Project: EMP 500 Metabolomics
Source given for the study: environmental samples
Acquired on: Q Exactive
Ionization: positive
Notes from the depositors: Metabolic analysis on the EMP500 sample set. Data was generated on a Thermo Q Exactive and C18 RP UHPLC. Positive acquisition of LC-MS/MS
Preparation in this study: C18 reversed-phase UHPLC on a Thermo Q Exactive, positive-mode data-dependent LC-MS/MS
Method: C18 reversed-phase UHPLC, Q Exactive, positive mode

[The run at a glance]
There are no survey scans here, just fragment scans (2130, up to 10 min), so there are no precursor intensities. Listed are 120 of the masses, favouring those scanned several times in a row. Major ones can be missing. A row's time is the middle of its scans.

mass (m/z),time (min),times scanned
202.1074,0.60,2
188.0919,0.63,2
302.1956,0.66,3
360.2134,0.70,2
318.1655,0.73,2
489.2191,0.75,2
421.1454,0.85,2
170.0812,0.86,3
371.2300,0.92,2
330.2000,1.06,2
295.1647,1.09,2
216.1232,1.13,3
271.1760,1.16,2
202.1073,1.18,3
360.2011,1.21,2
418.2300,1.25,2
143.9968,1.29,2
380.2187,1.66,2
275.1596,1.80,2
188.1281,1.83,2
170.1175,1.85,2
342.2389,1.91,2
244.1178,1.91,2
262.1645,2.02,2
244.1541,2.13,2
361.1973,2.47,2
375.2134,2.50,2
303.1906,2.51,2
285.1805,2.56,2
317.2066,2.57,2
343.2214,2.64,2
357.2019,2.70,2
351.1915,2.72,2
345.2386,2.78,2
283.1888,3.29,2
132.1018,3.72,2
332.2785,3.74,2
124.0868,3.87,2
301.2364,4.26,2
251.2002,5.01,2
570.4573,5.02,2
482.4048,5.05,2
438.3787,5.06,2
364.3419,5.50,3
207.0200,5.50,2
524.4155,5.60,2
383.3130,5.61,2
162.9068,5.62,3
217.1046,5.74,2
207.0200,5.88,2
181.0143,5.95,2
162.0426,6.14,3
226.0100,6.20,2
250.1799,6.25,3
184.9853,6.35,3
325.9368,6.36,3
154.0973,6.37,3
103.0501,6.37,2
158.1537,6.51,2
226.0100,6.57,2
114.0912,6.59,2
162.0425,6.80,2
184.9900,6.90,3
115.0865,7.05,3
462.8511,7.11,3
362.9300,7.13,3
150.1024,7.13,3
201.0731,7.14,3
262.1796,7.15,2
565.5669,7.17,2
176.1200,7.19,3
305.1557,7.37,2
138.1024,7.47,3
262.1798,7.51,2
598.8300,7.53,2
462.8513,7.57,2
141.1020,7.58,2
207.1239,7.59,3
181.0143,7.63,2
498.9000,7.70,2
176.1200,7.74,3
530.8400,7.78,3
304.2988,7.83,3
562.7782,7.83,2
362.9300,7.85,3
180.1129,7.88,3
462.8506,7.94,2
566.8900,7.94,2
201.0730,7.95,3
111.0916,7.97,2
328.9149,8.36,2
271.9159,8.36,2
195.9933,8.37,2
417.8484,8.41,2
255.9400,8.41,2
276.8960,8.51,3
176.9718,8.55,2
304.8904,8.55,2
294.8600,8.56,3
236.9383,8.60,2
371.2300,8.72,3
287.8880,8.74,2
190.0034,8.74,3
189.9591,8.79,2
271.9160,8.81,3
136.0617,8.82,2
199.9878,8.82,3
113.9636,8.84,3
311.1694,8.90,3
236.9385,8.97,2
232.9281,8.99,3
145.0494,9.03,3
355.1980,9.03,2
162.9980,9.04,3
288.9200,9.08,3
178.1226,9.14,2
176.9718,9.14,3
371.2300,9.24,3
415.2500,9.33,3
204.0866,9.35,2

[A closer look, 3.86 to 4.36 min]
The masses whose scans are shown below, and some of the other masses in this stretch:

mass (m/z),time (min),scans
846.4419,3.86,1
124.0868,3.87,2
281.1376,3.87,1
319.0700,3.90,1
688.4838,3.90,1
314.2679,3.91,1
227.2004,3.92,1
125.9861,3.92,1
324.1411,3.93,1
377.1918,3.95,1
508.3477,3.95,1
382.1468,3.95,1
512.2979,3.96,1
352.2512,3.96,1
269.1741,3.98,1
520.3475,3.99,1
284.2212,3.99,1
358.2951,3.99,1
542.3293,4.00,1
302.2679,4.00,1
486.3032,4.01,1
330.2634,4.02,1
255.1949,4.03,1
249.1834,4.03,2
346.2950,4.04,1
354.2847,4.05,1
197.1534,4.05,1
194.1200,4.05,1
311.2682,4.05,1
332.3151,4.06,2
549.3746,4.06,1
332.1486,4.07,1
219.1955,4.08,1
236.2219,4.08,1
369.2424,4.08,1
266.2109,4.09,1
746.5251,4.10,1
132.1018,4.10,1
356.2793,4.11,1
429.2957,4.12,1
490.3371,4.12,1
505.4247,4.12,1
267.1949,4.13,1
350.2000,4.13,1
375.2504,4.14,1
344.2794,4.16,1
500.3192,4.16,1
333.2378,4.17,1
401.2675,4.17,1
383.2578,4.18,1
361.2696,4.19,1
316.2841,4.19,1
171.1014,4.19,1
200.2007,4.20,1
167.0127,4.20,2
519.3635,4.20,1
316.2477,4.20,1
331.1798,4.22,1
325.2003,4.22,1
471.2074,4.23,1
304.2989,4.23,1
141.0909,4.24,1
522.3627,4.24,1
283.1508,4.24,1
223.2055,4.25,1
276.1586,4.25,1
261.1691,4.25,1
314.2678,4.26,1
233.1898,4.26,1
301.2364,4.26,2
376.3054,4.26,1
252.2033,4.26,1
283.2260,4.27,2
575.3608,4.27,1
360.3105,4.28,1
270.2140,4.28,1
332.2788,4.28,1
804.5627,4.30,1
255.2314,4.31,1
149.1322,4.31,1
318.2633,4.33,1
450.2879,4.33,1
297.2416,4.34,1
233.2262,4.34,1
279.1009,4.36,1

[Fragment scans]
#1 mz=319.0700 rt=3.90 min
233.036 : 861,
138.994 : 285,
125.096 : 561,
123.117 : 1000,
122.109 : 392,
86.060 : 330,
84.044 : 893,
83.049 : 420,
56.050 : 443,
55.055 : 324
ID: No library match. Ranked ion formulas (unconfirmed): C10H15N4O6S+ 0.14. Fragments with one fitting formula: 86.060 C4H8NO+, 84.044 C4H6NO+, 83.049 C5H7O+, 56.050 C3H6N+, 55.055 C4H7+. Possible markers: 84.044 (glutamate or glutamine fragment).

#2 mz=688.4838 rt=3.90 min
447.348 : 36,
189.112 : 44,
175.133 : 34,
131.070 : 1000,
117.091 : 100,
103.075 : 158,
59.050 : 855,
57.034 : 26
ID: Ion C33H70NO13+, likely [M+NH4]+ of C33H66O13; structure open. Likely class: Organooxygen compounds.
Peaks:
59.050 C3H7O+
103.075 C5H11O2+
117.091 C6H13O2+
131.070 C6H11O3+
189.112 C9H17O4+
Chance of each structure for C33H66O13 [M+NH4]+:
0.10 CC(O)COC(C)COC(C)COC(C)COC(C)COC(C)COC(C)COC(C)COC(C)COC(C)COC(C)C(=O)O (in silico)
0.08 CC(O)COC(C)COC(C)COC(C)COC(C)COC(C)COC(C)COC(C)COC(C)COC(C)COCCC(=O)O
0.82 something else

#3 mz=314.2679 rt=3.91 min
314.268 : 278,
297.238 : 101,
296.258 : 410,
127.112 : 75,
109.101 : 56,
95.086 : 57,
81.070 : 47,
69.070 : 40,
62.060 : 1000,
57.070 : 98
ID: Ion formula C18H36NO3+; adduct and structure open.
Peaks:
57.070 C4H9+
62.060 C2H8NO+
69.070 C5H9+
81.070 C6H9+
95.086 C7H11+
109.101 C8H13+
127.112 C8H15O+ (loss of C10H21NO2)
296.258 C18H34NO2+ (loss of H2O)
314.268 C18H36NO3+ precursor

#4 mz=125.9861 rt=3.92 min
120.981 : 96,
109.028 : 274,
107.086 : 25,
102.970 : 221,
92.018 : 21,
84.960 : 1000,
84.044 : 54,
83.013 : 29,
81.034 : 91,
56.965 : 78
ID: Reads as calcium adduct ion (CaC3H4NO2+).

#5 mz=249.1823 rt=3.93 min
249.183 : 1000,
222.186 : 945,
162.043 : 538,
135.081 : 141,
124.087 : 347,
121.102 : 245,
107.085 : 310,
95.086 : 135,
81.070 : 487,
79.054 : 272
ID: Ion C14H26NaO2+, likely [M+Na]+ of C14H26O2; structure open. Another ion of the same compound would help confirm this.
Peaks:
79.054 C6H7+
81.070 C6H9+ (loss of C8H17NaO2)
95.086 C7H11+ (loss of C7H15NaO2)
107.085 C8H11+
121.102 C9H13+
249.183 C14H26NaO2+ precursor

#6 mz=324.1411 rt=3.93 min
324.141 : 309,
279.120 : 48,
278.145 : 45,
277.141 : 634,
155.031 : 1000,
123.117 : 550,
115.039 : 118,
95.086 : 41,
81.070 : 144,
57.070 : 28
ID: Ion C14H23NNaO6+, likely [M+Na]+ of C14H23NO6; structure open.
Peaks:
81.070 C6H9+
95.086 C7H11+
115.039 C5H7O3+
123.117 C9H15+
155.031 C5H8NaO4+ (loss of C9H15NO2)
279.120 C13H20NaO5+ (loss of CH3NO)
324.141 C14H23NNaO6+ precursor

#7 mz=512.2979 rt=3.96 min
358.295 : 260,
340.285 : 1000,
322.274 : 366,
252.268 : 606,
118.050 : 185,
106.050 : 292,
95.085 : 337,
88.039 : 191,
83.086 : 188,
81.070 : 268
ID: Ion C23H47NO9P+, likely [M+H]+ of C23H46NO9P; structure open.
Peaks:
81.070 C6H9+
83.086 C6H11+
88.039 C3H6NO2+
95.085 C7H11+
106.050 C3H8NO3+
118.050 C4H8NO3+
252.268 C17H34N+
322.274 C20H36NO2+
340.285 C20H38NO3+ (loss of C3H9O6P)
358.295 C20H40NO4+ (loss of C3H7O5P)

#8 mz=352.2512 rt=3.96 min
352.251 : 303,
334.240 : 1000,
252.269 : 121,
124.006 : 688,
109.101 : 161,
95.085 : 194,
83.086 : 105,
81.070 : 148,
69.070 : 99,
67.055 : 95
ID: Ion C17H38NO4S+, likely [M+H]+ of C17H37NO4S; structure open.
Peaks:
67.055 C5H7+
69.070 C5H9+
81.070 C6H9+
83.086 C6H11+
95.085 C7H11+
109.101 C8H13+
124.006 C2H6NO3S+
252.269 C17H34N+
334.240 C17H36NO3S+ (loss of H2O)
352.251 C17H38NO4S+ precursor

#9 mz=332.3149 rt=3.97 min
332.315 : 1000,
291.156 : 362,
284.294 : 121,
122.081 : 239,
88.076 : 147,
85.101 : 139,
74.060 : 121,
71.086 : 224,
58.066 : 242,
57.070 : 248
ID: Best ion formula, uncertain: C19H42NO3+.
Peaks:
57.070 C4H9+
58.066 C3H8N+
71.086 C5H11+
74.060 C3H8NO+
85.101 C6H13+
88.076 C4H10NO+
122.081 C4H12NO3+
284.294 C18H38NO+ (loss of CH4O2)
332.315 C19H42NO3+ precursor

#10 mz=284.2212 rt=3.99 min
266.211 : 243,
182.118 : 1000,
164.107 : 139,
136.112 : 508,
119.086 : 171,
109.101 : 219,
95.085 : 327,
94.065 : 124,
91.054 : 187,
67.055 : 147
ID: Ion C16H30NO3+, likely [M+H]+ of C16H29NO3; structure open.
Peaks:
67.055 C5H7+
91.054 C7H7+
94.065 C6H8N+ (loss of C10H22O3)
95.085 C7H11+ (loss of C9H19NO3)
109.101 C8H13+ (loss of C8H17NO3)
119.086 C9H11+
136.112 C9H14N+ (loss of C7H16O3)
182.118 C10H16NO2+ (loss of C6H14O)
266.211 C16H28NO2+ (loss of H2O)

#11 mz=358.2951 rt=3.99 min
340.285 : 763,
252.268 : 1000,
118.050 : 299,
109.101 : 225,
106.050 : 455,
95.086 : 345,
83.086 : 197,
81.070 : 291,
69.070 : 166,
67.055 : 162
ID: Ion formula C20H40NO4+; adduct and structure open.
Peaks:
67.055 C5H7+
69.070 C5H9+
81.070 C6H9+
83.086 C6H11+
95.086 C7H11+
106.050 C3H8NO3+
109.101 C8H13+
118.050 C4H8NO3+
252.268 C17H34N+ (loss of C3H6O4)
340.285 C20H38NO3+ (loss of H2O)

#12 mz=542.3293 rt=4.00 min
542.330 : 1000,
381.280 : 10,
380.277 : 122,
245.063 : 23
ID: Best ion formula, uncertain: C28H48NO9+. Another ion of the same compound would help confirm this.

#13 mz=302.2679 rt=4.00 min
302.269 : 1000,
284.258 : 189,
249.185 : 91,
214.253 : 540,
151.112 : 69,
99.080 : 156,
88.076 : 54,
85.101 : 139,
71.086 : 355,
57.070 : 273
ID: Ion C17H36NO3+, likely [M+H]+ of C17H35NO3; structure open.
Peaks:
57.070 C4H9+
71.086 C5H11+
85.101 C6H13+
88.076 C4H10NO+
99.080 C6H11O+
151.112 C10H15O+
214.253 C14H32N+ (loss of C3H4O3)
284.258 C17H34NO2+ (loss of H2O)
302.269 C17H36NO3+ precursor
Chance of each structure for C17H35NO3 [M+H]+:
0.18 2,3-dihydroxy-N-tetradecylpropanamide, CCCCCCCCCCCCCCNC(=O)C(O)CO
0.82 something else

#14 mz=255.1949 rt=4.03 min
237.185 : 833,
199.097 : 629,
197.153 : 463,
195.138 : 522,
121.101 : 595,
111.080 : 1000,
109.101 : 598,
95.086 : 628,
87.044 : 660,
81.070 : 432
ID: Ion C15H27O3+, likely [M+H]+ of C15H26O3; structure open.
Peaks:
81.070 C6H9+ (loss of C9H18O3)
87.044 C4H7O2+ (loss of C11H20O)
95.086 C7H11+ (loss of C8H16O3)
109.101 C8H13+ (loss of C7H14O3)
111.080 C7H11O+ (loss of C8H16O2)
121.101 C9H13+ (loss of C6H14O3)
195.138 C12H19O2+ (loss of C3H8O)
197.153 C12H21O2+ (loss of C3H6O)
237.185 C15H25O2+ (loss of H2O)
Chance of each structure for C15H26O3 [M+H]+:
0.40 6-Acetoxydihydrotheaspirane, CC(=O)OC1(C)CCCC(C)(C)C12CCC(C)O2
0.60 something else

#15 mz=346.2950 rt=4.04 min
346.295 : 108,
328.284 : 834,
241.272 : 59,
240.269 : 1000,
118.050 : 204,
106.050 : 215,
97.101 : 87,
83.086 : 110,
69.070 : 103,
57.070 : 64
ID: Ion C19H40NO4+, likely [M+H]+ of C19H39NO4; structure open.
Peaks:
57.070 C4H9+
69.070 C5H9+
83.086 C6H11+
97.101 C7H13+
106.050 C3H8NO3+
118.050 C4H8NO3+
240.269 C16H34N+ (loss of C3H6O4)
328.284 C19H38NO3+ (loss of H2O)
346.295 C19H40NO4+ precursor

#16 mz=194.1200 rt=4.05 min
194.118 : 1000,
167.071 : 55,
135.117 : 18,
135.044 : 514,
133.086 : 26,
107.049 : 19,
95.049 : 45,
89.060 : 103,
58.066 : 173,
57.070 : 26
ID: Ion C11H16NO2+, likely [M+H]+ of C11H15NO2; structure open.
Peaks:
57.070 C4H9+ (loss of C7H7NO2)
58.066 C3H8N+ (loss of C8H8O2)
95.049 C6H7O+ (loss of C5H9NO)
135.044 C8H7O2+ (loss of C3H9N)
194.118 C11H16NO2+ precursor
Chance of each structure for C11H15NO2 [M+H]+:
0.20 Butyl 4-aminobenzoate, CCCCOC(=O)c1ccc(N)cc1
0.04 pentyl pyridine-4-carboxylate, CCCCCOC(=O)c1ccncc1
0.76 something else

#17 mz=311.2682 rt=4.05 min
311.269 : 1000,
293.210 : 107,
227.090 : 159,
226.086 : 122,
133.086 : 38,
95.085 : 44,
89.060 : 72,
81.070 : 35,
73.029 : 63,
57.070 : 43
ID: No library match. No formula scored well. Fragments with one fitting formula: 95.085 C7H11+, 89.060 C4H9O2+, 81.070 C6H9+, 73.029 C3H5O2+, 57.070 C4H9+. Possible markers: 89.060 (polyethylene glycol unit).

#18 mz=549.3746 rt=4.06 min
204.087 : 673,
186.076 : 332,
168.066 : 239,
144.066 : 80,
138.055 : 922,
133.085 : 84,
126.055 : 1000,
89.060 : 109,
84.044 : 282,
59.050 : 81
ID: Best ion formula, uncertain: C27H53N2O9+.
Peaks:
59.050 C3H7O+
84.044 C4H6NO+
89.060 C4H9O2+
126.055 C6H8NO2+
133.085 C6H13O3+
138.055 C7H8NO2+
144.066 C6H10NO3+
168.066 C8H10NO3+
186.076 C8H12NO4+
204.087 C8H14NO5+

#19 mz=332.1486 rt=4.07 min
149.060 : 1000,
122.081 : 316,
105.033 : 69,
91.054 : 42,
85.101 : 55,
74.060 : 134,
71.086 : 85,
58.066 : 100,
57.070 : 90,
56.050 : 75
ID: Ion formula C18H22NO5+; adduct and structure open.
Peaks:
57.070 C4H9+
71.086 C5H11+
85.101 C6H13+
91.054 C7H7+
105.033 C7H5O+
149.060 C9H9O2+ (loss of C9H13NO3)

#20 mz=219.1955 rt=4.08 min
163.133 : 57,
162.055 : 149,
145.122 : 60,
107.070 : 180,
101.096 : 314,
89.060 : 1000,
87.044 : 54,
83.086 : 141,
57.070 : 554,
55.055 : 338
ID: Ion formula C12H27O3+; adduct and structure open.
Peaks:
55.055 C4H7+
57.070 C4H9+ (loss of C8H18O3)
83.086 C6H11+
87.044 C4H7O2+
101.096 C6H13O+ (loss of C6H14O2)
107.070 C4H11O3+ (loss of C8H16)
145.122 C8H17O2+ (loss of C4H10O)
163.133 C8H19O3+ (loss of C4H8)

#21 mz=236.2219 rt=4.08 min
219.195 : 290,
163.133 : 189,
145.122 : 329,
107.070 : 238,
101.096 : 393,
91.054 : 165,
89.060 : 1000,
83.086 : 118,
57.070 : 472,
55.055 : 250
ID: [M+NH4]+ of C12H26O3, probably 1-[2-(2-butoxyethoxy)ethoxy]butane, CCCCOCCOCCOCCCC.
Peaks:
55.055 C4H7+
57.070 C4H9+ (*CCCC)
83.086 C6H11+
101.096 C6H13O+ (*CCOCCCC)
107.070 C4H11O3+ (loss of C8H19N)
163.133 C8H19O3+ (*OCCOCCOCCCC)
219.195 C12H27O3+ (loss of NH3)
Chance of each structure for C12H26O3 [M+NH4]+:
0.76 1-[2-(2-butoxyethoxy)ethoxy]butane, CCCCOCCOCCOCCCC
0.24 something else

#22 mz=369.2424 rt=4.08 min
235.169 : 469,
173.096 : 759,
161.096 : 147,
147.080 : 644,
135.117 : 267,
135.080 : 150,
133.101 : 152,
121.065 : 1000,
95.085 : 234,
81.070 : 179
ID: Level 3: related to the [M+H]+ ion of testolactone, CC12CCC3C(CC=C4CC(=O)C=CC43C)C1CCC(=O)O2, with +C5H8 (+68.0626 Da). So [M+H]+ of C24H32O3. Treat the relationship as a lead only.
Peaks:
81.070 C6H9+
95.085 C7H11+
121.065 C8H9O+
133.101 C10H13+
135.080 C9H11O+
147.080 C10H11O+
161.096 C11H13O+
173.096 C12H13O+ (loss of C12H20O2)
235.169 C15H23O2+ (loss of C9H10O)

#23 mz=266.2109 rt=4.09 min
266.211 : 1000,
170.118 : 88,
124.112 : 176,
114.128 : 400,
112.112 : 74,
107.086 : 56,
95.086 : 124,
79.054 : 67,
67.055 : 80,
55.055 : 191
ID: Ion formula C16H28NO2+; adduct and structure open.
Peaks:
55.055 C4H7+
67.055 C5H7+ (loss of C11H21NO2)
79.054 C6H7+ (loss of C10H21NO2)
95.086 C7H11+ (loss of C9H17NO2)
107.086 C8H11+ (loss of C8H17NO2)
112.112 C7H14N+ (loss of C9H14O2)
114.128 C7H16N+ (loss of C9H12O2)
124.112 C8H14N+ (loss of C8H14O2)
170.118 C9H16NO2+ (loss of C7H12)
266.211 C16H28NO2+ precursor

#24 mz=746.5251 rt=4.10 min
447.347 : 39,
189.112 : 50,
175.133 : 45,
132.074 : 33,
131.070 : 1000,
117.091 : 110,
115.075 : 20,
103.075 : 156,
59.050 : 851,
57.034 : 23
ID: Ion C36H76NO14+, likely [M+NH4]+ of C36H72O14; structure open. Likely class: Organooxygen compounds.
Peaks:
59.050 C3H7O+
103.075 C5H11O2+
117.091 C6H13O2+
131.070 C6H11O3+
175.133 C9H19O3+
189.112 C9H17O4+
Chance of each structure for C36H72O14 [M+NH4]+:
0.16 CC(O)COC(C)COC(C)COC(C)COC(C)COC(C)COC(C)COC(C)COC(C)COC(C)COC(C)COCCC(=O)O
0.84 something else

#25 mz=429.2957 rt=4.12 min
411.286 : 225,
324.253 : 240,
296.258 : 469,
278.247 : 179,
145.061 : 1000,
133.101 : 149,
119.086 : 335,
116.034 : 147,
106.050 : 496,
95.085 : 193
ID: Ion C22H41N2O6+, likely [M+H]+ of C22H40N2O6; structure open.
Peaks:
95.085 C7H11+
106.050 C3H8NO3+
116.034 C4H6NO3+
119.086 C9H11+
133.101 C10H13+
145.061 C5H9N2O3+
278.247 C18H32NO+ (loss of C4H9NO5)
296.258 C18H34NO2+ (loss of C4H7NO4)
324.253 C19H34NO3+ (loss of C3H7NO3)
411.286 C22H39N2O5+ (loss of H2O)

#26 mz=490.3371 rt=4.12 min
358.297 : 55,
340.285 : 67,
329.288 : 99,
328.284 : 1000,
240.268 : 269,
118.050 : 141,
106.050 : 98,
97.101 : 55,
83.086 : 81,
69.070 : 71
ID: Best ion formula, uncertain: C25H48NO8+.
Peaks:
69.070 C5H9+
83.086 C6H11+
97.101 C7H13+
106.050 C3H8NO3+
118.050 C4H8NO3+
240.268 C16H34N+
328.284 C19H38NO3+ (loss of C6H10O5)
340.285 C20H38NO3+ (loss of C5H10O5)
358.297 C20H40NO4+ (loss of C5H8O4)

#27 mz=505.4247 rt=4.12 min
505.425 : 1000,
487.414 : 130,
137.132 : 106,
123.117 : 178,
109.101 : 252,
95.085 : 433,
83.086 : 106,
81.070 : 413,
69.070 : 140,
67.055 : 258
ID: Ion formula C32H57O4+; adduct and structure open.
Peaks:
67.055 C5H7+
69.070 C5H9+
81.070 C6H9+
83.086 C6H11+
95.085 C7H11+
109.101 C8H13+
123.117 C9H15+
137.132 C10H17+
487.414 C32H55O3+ (loss of H2O)
505.425 C32H57O4+ precursor

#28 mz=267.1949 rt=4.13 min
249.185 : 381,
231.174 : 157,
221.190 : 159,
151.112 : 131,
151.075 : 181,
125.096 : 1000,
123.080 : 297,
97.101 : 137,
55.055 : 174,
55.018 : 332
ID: Ion formula C16H27O3+; adduct and structure open.
Peaks:
55.018 C3H3O+
55.055 C4H7+
97.101 C7H13+ (loss of C9H14O3)
123.080 C8H11O+ (loss of C8H16O2)
125.096 C8H13O+ (loss of C8H14O2)
151.075 C9H11O2+ (loss of C7H16O)
151.112 C10H15O+ (loss of C6H12O2)
221.190 C15H25O+ (loss of CH2O2)
231.174 C16H23O+ (loss of 2 H2O)
249.185 C16H25O2+ (loss of H2O)

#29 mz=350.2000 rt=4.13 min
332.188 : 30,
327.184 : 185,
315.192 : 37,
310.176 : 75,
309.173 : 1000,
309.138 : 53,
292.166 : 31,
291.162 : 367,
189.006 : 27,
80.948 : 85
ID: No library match. Ranked ion formulas (unconfirmed): C16H32NO5S+ 0.14.

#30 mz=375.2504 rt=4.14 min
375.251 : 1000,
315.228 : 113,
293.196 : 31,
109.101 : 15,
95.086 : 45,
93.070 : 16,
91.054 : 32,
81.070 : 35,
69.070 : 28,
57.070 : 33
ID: Ion C21H36NaO4+, likely [M+Na]+ of C21H36O4; structure open.
Peaks:
57.070 C4H9+
69.070 C5H9+
81.070 C6H9+
91.054 C7H7+
93.070 C7H9+
95.086 C7H11+
109.101 C8H13+
315.228 C19H32NaO2+ (loss of C2H4O2)
375.251 C21H36NaO4+ precursor

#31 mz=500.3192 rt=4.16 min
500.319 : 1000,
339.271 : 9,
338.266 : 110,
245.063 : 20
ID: Likely the lipid HexCer 18:0;O2 (C24H47NO8, [M+Na]+).
Peaks:
245.063 C8H14NaO7+
338.266 C18H37NNaO3+ (loss of C6H10O5)
500.319 C24H47NNaO8+ precursor

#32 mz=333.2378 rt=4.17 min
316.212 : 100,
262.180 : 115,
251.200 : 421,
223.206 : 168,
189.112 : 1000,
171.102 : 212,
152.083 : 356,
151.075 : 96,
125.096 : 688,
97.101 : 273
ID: Formula C16H32N2O5 ([M+H]+), rings plus double bonds: 2. No structure assigned.
Peaks:
97.101 C7H13+
125.096 C8H13O+
151.075 C9H11O2+
152.083 C9H12O2+•
171.102 C9H15O3+ (loss of C7H18N2O2)
189.112 C9H17O4+ (loss of C7H16N2O)
223.206 C15H27O+ (loss of CH6N2O4)
262.180 C16H24NO2+
316.212 C16H30NO5+ (loss of NH3)

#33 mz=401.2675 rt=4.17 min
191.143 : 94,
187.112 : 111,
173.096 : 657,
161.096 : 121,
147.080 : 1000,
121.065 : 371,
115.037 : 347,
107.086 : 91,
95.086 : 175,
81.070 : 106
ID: Ion formula C25H37O4+; adduct and structure open.
Peaks:
81.070 C6H9+
95.086 C7H11+
107.086 C8H11+
121.065 C8H9O+
147.080 C10H11O+
161.096 C11H13O+
173.096 C12H13O+
187.112 C13H15O+
191.143 C13H19O+

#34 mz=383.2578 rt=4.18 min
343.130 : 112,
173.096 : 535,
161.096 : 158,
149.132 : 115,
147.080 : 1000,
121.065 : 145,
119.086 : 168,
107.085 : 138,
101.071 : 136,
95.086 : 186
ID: Ion formula C25H35O3+; adduct and structure open.
Peaks:
95.086 C7H11+
107.085 C8H11+
119.086 C9H11+
121.065 C8H9O+
147.080 C10H11O+
149.132 C11H17+
161.096 C11H13O+
173.096 C12H13O+
Chance of each structure:
0.12 COC(=O)CCC(C)C1CCC2C3=CCC4=CC(=O)C=CC4(C)C3CCC21C as [M+H]+
0.07 COC(=O)CCC(C)C1CCC2C3C(O)CC4=CC(=O)C=CC4(C)C3CCC12C as [M+H-H2O]+ (in silico)
0.81 something else

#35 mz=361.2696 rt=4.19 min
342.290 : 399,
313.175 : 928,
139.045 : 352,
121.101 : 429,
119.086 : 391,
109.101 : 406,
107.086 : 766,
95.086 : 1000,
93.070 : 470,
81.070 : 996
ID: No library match. No formula scored well. Fragments with one fitting formula: 121.101 C9H13+, 119.086 C9H11+, 109.101 C8H13+, 107.086 C8H11+, 95.086 C7H11+, 93.070 C7H9+, 81.070 C6H9+.

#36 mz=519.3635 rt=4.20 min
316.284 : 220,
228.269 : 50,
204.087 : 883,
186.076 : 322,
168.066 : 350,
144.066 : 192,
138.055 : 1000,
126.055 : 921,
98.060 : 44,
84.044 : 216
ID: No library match. No formula scored well. Precursor loses C8H13NO5 to 316.284. Fragments with one fitting formula: 144.066 C6H10NO3+, 84.044 C4H6NO+. Possible markers: 84.044 (glutamate or glutamine fragment).

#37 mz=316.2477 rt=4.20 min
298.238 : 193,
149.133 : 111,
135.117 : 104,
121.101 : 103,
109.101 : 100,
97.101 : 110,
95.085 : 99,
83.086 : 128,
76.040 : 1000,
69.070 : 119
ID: Level 3: related to the [M+H]+ ion of 3-hydroxyhexadecanoyl glycine, CCCCCCCCCCCCCC(O)CC(=O)NCC(=O)O, with -CH2 (-14.0157 Da). Likely C17H33NO4, observed as [M+H]+. Suggests one CH2 fewer (demethylated form or lower homolog).
Peaks:
69.070 C5H9+
76.040 C2H6NO2+
83.086 C6H11+
95.085 C7H11+
97.101 C7H13+
109.101 C8H13+
121.101 C9H13+
135.117 C10H15+
149.133 C11H17+
298.238 C17H32NO3+ (loss of H2O)

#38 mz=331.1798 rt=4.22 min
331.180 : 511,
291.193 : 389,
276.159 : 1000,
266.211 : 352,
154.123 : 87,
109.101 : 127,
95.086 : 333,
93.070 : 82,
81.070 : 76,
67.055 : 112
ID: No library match. No formula scored well. Fragments with one fitting formula: 109.101 C8H13+, 95.086 C7H11+, 93.070 C7H9+, 81.070 C6H9+, 67.055 C5H7+.

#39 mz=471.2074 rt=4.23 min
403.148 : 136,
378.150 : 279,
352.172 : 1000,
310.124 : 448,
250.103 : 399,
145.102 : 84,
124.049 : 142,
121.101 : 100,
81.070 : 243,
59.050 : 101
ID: Ion C29H28FN2O3+, likely [M+H]+ of C29H27FN2O3; structure open.
Peaks:
59.050 C3H7O+
81.070 C6H9+
121.101 C9H13+
250.103 C17H13FN+
352.172 C22H23FNO2+ (loss of C7H5NO)
Chance of each structure for C29H27FN2O3 [M+H]+:
0.16 CC(C)c1c(C(=O)Nc2ccccc2)c(-c2ccccc2)c(-c2ccc(F)cc2)n1CCC(=O)O (in silico)
0.84 something else

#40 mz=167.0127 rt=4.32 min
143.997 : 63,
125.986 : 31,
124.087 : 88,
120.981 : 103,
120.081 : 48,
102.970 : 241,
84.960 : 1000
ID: Reads as calcium adduct ion (CaC5H7N2O2+).

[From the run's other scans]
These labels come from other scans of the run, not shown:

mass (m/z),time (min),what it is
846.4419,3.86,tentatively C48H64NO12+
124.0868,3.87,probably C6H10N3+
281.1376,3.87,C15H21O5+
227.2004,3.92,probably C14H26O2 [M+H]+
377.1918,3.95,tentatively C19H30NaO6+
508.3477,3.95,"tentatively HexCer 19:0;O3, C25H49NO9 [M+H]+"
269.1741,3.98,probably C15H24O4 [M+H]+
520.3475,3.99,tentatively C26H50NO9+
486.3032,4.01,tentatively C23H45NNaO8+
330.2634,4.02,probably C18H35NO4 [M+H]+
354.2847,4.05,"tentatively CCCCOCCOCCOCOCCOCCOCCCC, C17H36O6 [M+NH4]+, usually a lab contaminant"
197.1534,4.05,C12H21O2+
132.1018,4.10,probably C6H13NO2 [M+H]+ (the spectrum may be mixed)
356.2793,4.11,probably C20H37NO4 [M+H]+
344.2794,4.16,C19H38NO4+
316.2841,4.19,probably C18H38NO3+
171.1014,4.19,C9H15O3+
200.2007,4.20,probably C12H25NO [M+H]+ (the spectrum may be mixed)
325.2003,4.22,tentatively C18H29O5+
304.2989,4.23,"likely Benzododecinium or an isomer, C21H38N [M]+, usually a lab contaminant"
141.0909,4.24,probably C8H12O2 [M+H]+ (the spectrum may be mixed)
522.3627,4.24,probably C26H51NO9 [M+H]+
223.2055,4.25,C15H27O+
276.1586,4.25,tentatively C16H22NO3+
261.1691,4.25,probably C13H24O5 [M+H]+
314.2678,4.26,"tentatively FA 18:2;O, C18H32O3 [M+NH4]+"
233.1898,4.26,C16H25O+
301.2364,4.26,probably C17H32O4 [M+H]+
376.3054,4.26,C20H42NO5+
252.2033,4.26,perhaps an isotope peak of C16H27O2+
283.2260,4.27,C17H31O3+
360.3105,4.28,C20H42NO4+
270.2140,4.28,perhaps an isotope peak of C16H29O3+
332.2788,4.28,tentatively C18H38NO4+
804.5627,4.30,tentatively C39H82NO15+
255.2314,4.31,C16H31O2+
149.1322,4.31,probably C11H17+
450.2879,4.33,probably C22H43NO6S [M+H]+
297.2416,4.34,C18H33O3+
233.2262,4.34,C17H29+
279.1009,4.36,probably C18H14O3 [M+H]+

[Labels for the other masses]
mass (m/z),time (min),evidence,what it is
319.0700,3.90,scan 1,not assigned
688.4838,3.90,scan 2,probably C33H66O13 [M+NH4]+
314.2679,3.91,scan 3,C18H36NO3+
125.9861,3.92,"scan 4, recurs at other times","probably a calcium adduct ion (perhaps background, or a peak's tail)"
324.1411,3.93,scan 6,probably C14H23NO6 [M+Na]+
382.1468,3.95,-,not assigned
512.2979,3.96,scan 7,probably C23H46NO9P [M+H]+
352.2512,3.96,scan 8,probably C17H37NO4S [M+H]+
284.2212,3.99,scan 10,probably C16H29NO3 [M+H]+
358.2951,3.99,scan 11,C20H40NO4+
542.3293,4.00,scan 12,tentatively C28H48NO9+
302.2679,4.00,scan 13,probably C17H35NO3 [M+H]+
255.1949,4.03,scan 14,probably C15H26O3 [M+H]+
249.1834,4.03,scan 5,probably C14H26O2 [M+Na]+
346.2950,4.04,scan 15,probably C19H39NO4 [M+H]+
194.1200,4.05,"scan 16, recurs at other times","probably C11H15NO2 [M+H]+ (perhaps background, or a peak's tail)"
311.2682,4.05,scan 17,not assigned
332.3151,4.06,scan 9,tentatively C19H42NO3+
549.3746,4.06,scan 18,tentatively C27H53N2O9+
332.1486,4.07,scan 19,C18H22NO5+
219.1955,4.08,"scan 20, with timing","probably [M+H]+ of the molecule that gives 236.2219 (likely 1-[2-(2-butoxyethoxy)ethoxy]butane), usually a lab contaminant"
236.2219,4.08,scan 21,"likely 1-[2-(2-butoxyethoxy)ethoxy]butane, C12H26O3 [M+NH4]+, usually a lab contaminant"
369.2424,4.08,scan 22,probably C24H32O3 [M+H]+
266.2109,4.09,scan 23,C16H28NO2+
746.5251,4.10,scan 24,probably C36H72O14 [M+NH4]+
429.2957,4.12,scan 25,probably C22H40N2O6 [M+H]+
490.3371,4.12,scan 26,tentatively C25H48NO8+
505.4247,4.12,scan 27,C32H57O4+
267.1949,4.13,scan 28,C16H27O3+
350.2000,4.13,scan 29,not assigned
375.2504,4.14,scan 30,probably C21H36O4 [M+Na]+
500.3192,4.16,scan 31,"likely HexCer 18:0;O2, C24H47NO8 [M+Na]+"
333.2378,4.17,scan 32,probably C16H32N2O5 [M+H]+
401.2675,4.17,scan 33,C25H37O4+
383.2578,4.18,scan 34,C25H35O3+
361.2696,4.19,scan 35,not assigned
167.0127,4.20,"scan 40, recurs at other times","probably a calcium adduct ion (perhaps background, or a peak's tail)"
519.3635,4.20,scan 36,not assigned
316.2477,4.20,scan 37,probably C17H33NO4 [M+H]+
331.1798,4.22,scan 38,not assigned
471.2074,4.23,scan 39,probably C29H27FN2O3 [M+H]+
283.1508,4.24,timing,probably [M+Na]+ of the molecule that gives 261.1691 (C13H24O5)
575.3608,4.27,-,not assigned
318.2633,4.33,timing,probably [M+NH4]+ of the molecule that gives 301.2364 (C17H32O4)

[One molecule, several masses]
- At 4.08 min, 2 masses probably come from one molecule, likely 1-[2-(2-butoxyethoxy)ethoxy]butane (C12H26O3), usually a lab contaminant: 236.2219 [M+NH4]+ and 219.1955 [M+H]+.
- At 4.25 min, 2 masses probably come from one molecule, C13H24O5: 261.1691 [M+H]+ and 283.1508 [M+Na]+.
- At 4.26 min, 2 masses probably come from one molecule, C17H32O4: 301.2364 [M+H]+ and 318.2633 [M+NH4]+.